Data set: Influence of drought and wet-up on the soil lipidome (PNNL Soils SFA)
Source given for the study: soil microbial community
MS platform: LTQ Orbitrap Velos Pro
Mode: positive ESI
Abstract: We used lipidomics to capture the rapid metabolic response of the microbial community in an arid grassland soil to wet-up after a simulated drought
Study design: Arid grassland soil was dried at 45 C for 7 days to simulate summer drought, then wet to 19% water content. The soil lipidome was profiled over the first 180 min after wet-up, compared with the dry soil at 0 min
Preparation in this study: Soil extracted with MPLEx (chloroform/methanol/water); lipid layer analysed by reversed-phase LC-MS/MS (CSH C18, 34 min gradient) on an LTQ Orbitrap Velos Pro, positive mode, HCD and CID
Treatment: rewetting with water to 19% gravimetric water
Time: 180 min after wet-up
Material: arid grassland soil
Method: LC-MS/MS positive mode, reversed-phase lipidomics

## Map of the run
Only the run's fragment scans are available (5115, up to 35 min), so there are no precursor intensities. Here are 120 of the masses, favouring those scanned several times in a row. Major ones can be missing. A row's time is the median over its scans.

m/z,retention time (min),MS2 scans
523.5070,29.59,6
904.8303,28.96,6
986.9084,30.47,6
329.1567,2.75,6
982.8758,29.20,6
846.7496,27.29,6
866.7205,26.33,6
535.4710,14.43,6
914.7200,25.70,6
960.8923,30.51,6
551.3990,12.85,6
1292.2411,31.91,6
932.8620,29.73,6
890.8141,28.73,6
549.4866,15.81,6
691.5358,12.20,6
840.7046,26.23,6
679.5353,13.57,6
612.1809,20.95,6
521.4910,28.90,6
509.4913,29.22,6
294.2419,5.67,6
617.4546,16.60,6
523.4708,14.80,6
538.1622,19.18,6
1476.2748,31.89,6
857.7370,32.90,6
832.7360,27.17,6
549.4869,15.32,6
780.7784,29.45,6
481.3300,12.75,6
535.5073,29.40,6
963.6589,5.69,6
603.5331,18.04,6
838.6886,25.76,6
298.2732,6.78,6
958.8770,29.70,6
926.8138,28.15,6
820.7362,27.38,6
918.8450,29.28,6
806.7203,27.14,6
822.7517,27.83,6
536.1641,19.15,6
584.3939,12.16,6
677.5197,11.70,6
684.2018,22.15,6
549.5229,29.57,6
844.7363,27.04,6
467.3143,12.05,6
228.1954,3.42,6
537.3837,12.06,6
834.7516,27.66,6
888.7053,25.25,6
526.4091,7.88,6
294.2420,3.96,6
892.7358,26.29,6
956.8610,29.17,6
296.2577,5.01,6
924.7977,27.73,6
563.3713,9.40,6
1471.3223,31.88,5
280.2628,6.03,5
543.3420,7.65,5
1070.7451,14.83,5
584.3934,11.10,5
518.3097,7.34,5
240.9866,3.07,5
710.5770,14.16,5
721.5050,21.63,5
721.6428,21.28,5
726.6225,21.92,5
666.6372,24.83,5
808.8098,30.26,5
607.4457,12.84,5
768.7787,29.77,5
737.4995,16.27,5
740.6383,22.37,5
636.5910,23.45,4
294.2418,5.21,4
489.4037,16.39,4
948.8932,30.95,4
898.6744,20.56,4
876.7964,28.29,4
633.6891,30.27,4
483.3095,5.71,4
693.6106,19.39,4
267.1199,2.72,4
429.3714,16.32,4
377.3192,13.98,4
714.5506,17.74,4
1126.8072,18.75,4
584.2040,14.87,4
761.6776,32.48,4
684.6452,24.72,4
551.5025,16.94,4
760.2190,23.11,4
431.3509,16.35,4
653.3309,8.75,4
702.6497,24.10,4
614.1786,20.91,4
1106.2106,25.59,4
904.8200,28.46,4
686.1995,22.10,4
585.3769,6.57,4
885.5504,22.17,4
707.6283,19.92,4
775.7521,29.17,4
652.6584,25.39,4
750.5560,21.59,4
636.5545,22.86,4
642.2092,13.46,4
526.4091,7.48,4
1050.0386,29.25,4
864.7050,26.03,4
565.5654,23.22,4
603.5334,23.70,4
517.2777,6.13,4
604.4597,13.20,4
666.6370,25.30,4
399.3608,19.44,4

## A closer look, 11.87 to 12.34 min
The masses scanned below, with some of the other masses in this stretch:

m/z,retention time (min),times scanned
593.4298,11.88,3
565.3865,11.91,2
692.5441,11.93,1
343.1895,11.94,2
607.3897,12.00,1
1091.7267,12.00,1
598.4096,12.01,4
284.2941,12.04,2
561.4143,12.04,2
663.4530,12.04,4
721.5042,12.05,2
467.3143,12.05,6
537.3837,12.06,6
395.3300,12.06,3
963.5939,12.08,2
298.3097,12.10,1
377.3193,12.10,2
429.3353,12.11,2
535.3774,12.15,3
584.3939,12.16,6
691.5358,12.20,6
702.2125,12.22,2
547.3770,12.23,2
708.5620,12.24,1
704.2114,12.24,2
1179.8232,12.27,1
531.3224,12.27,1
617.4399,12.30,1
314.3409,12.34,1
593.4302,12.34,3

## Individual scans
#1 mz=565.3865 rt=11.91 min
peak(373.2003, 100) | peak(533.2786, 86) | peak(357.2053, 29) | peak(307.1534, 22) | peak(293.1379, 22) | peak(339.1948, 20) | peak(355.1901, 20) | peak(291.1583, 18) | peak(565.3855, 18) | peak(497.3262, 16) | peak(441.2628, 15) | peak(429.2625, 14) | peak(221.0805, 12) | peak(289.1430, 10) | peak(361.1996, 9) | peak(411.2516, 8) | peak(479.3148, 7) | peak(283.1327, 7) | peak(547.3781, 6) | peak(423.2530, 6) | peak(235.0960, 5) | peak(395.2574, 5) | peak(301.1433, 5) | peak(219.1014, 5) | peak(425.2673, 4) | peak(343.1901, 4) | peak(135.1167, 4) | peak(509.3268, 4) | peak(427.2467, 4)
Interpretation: Ion formula C36H53O5+; adduct and structure open. Class: Prenol lipids.
Assigned peaks:
135.1167: C10H15+
219.1014: C13H15O3+
221.0805: C12H13O4+
235.0960: C13H15O4+
283.1327: C18H19O3+
289.1430: C17H21O4+
291.1583: C17H23O4+
293.1379: C16H21O5+
301.1433: C18H21O4+
307.1534: C17H23O5+
339.1948: C22H27O3+
343.1901: C21H27O4+
355.1901: C22H27O4+
357.2053: C22H29O4+
361.1996: C21H29O5+
373.2003: C22H29O5+
395.2574: C26H35O3+
411.2516: C26H35O4+
423.2530: C27H35O4+
425.2673: C27H37O4+
427.2467: C26H35O5+
429.2625: C26H37O5+
441.2628: C27H37O5+
479.3148: C31H43O4+ (loss of C5H10O)
497.3262: C31H45O5+ (loss of C5H8)
509.3268: C32H45O5+ (loss of C4H8)
547.3781: C36H51O4+ (loss of H2O)
565.3855: C36H53O5+ precursor

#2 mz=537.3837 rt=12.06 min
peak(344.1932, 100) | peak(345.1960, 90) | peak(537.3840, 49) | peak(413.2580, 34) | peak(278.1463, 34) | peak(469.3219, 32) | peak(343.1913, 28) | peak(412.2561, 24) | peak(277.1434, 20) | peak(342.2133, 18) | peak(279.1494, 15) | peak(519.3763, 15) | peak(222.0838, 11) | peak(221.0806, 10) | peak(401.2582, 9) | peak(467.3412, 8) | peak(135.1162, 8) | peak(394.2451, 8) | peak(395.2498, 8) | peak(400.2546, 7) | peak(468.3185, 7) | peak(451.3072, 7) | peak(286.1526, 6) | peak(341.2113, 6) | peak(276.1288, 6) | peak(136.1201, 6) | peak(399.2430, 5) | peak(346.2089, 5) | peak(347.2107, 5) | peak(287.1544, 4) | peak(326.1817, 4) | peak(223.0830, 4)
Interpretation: Losses from the precursor: C5H8 to 469.3219. Low-mass fragments fit 135.1162 C10H15+.

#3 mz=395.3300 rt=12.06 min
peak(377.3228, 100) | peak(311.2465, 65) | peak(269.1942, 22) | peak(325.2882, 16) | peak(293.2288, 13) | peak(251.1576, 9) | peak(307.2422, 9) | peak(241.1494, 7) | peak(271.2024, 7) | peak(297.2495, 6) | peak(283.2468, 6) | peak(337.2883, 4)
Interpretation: Ion formula C28H43O+; adduct and structure open. This scan alone may not settle the call.

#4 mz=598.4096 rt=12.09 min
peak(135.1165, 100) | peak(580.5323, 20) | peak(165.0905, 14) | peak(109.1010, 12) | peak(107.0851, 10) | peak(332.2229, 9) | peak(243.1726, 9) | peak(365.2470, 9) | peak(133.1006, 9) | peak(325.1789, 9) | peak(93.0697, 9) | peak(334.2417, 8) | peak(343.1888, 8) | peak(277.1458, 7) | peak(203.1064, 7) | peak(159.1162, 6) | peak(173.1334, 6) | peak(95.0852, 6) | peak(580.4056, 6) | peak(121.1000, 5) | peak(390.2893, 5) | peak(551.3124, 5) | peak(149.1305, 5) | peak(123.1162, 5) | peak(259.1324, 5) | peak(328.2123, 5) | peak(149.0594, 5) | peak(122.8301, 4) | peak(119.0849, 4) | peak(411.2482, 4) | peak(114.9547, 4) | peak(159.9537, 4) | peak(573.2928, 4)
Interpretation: Low-mass fragments fit 159.1162 C12H15+, 135.1165 C10H15+, 133.1006 C10H13+, 109.1010 C8H13+, 107.0851 C8H11+, 95.0852 C7H11+, 93.0697 C7H9+.

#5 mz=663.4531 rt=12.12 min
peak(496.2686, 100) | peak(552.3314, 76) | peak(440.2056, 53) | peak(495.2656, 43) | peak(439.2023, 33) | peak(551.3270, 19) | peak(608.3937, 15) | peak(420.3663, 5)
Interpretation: Ion formula C42H64O4P+; adduct and structure open.

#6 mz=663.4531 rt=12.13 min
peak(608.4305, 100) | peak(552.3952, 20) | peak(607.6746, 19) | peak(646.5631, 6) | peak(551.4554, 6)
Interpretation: Ion formula C42H64O4P+; adduct and structure open. This scan alone may not settle the call.

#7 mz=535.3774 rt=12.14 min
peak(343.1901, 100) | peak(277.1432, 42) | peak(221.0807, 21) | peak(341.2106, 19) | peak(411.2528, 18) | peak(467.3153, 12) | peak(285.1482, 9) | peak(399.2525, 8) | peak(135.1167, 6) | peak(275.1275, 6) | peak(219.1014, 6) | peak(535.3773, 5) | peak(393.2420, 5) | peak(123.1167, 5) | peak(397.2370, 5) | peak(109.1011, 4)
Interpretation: Best ion formula, uncertain: C35H51O4+. Class: Prenol lipids.
Assigned peaks:
109.1011: C8H13+
123.1167: C9H15+
135.1167: C10H15+
219.1014: C13H15O3+
221.0807: C12H13O4+
275.1275: C16H19O4+
277.1432: C16H21O4+
285.1482: C18H21O3+
341.2106: C22H29O3+
343.1901: C21H27O4+
393.2420: C26H33O3+
397.2370: C25H33O4+
399.2525: C25H35O4+
411.2528: C26H35O4+
467.3153: C30H43O4+ (loss of C5H8)
535.3773: C35H51O4+ precursor

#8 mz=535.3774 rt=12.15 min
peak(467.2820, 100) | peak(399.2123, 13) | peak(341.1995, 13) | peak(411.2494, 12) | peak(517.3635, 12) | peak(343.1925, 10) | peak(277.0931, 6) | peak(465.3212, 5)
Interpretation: Best ion formula, uncertain: C35H51O4+. This scan alone may not settle the call. Some main peaks are unassigned, so the spectrum may be mixed.

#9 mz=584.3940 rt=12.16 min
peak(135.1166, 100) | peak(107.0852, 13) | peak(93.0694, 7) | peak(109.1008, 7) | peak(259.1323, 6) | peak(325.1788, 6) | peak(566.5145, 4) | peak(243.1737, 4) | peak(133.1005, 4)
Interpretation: Low-mass fragments fit 135.1166 C10H15+, 109.1008 C8H13+, 107.0852 C8H11+, 93.0694 C7H9+. Ranked ion formulas (unconfirmed): C35H54NO6+ 0.44.

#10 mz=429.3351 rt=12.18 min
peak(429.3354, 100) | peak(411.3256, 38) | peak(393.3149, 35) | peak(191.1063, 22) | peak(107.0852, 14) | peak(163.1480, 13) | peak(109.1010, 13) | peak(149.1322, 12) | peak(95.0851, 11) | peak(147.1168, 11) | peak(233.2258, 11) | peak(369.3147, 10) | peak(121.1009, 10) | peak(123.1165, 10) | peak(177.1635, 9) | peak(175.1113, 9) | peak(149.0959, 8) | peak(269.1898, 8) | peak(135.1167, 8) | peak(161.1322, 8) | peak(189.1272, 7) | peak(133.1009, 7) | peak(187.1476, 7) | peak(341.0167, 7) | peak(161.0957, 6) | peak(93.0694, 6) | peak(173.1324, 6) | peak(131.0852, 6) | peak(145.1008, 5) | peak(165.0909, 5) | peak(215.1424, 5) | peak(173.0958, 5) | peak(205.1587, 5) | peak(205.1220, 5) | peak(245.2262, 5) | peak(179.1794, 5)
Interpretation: Ion formula C28H45O3+; adduct and structure open.
Assigned peaks:
93.0694: C7H9+
95.0851: C7H11+
107.0852: C8H11+
109.1010: C8H13+
121.1009: C9H13+
123.1165: C9H15+
131.0852: C10H11+
133.1009: C10H13+
135.1167: C10H15+
145.1008: C11H13+
147.1168: C11H15+
149.0959: C10H13O+
149.1322: C11H17+
161.0957: C11H13O+
161.1322: C12H17+
163.1480: C12H19+
165.0909: C10H13O2+
173.0958: C12H13O+
173.1324: C13H17+
175.1113: C12H15O+
177.1635: C13H21+
179.1794: C13H23+
187.1476: C14H19+
189.1272: C13H17O+
191.1063: C12H15O2+
205.1220: C13H17O2+
205.1587: C14H21O+
215.1424: C15H19O+
233.2258: C17H29+
245.2262: C18H29+
269.1898: C19H25O+
369.3147: C26H41O+ (loss of C2H4O2)
393.3149: C28H41O+ (loss of 2 H2O)
411.3256: C28H43O2+ (loss of H2O)
429.3354: C28H45O3+ precursor

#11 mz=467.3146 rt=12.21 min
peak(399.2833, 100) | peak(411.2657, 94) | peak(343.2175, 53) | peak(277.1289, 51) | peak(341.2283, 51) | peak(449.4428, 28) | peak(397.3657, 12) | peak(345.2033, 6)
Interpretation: Best ion formula, uncertain: C30H43O4+. This scan alone may not settle the call. Some main peaks are unassigned, so the spectrum may be mixed.

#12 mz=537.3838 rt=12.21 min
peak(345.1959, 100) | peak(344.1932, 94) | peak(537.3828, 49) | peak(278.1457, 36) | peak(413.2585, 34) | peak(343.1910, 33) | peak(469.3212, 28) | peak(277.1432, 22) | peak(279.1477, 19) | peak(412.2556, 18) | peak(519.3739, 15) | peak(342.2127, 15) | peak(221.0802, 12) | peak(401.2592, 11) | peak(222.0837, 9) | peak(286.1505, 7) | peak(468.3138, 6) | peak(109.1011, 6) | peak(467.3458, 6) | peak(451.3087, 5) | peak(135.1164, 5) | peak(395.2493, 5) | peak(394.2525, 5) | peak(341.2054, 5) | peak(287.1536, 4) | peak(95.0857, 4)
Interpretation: Losses from the precursor: H2O to 519.3739, C5H8 to 469.3212. Low-mass fragments fit 135.1164 C10H15+, 109.1011 C8H13+.

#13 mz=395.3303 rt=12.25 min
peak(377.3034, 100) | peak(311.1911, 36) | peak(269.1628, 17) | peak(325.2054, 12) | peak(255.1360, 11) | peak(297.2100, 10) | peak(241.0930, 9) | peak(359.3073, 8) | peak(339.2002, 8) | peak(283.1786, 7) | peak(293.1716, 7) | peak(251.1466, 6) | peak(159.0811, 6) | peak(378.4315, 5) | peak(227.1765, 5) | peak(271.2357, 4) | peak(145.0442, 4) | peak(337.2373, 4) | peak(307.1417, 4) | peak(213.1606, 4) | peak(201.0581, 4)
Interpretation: Best ion formula, uncertain: C28H43O+. This scan alone may not settle the call. Some main peaks are unassigned, so the spectrum may be mixed.

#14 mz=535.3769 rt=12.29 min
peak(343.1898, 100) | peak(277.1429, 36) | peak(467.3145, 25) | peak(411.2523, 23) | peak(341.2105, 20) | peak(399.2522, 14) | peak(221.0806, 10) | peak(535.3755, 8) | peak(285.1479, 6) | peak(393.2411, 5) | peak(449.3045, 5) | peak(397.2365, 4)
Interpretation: Best ion formula, uncertain: C35H51O4+. Class: Prenol lipids.
Assigned peaks:
221.0806: C12H13O4+
277.1429: C16H21O4+
285.1479: C18H21O3+
341.2105: C22H29O3+
343.1898: C21H27O4+
393.2411: C26H33O3+
397.2365: C25H33O4+
399.2522: C25H35O4+
411.2523: C26H35O4+
449.3045: C30H41O3+ (loss of C5H10O)
467.3145: C30H43O4+ (loss of C5H8)
535.3755: C35H51O4+ precursor

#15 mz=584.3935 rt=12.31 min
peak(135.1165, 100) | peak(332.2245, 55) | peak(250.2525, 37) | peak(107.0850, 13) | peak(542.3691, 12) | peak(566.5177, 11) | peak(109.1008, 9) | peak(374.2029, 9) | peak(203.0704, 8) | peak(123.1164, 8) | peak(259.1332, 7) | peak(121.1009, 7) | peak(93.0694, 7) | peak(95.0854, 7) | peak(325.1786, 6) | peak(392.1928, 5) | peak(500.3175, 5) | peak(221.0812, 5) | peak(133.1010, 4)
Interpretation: Low-mass fragments fit 135.1165 C10H15+, 123.1164 C9H15+, 121.1009 C9H13+, 109.1008 C8H13+, 107.0850 C8H11+, 95.0854 C7H11+, 93.0694 C7H9+.

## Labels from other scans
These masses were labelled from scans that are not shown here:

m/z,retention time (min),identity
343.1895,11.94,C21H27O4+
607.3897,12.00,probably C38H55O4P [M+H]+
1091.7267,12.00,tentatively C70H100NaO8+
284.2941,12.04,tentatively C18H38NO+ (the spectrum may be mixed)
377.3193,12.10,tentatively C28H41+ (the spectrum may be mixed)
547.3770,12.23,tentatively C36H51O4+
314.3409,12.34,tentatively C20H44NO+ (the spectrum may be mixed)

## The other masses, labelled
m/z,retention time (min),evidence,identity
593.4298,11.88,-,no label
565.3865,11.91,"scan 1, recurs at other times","C36H53O5+ (perhaps background, or a peak's tail)"
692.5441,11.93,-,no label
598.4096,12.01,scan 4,no label
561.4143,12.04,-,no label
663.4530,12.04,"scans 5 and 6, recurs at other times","probably C42H64O4P+ (perhaps background, or a peak's tail)"
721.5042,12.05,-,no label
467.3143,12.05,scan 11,tentatively C30H43O4+ (the spectrum may be mixed)
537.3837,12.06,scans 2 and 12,no label
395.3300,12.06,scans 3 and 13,probably C28H43O+
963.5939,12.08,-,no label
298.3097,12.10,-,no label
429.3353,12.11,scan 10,C28H45O3+
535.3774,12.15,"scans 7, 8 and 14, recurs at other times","tentatively C35H51O4+ (perhaps background, or a peak's tail)"
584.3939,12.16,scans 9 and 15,no label
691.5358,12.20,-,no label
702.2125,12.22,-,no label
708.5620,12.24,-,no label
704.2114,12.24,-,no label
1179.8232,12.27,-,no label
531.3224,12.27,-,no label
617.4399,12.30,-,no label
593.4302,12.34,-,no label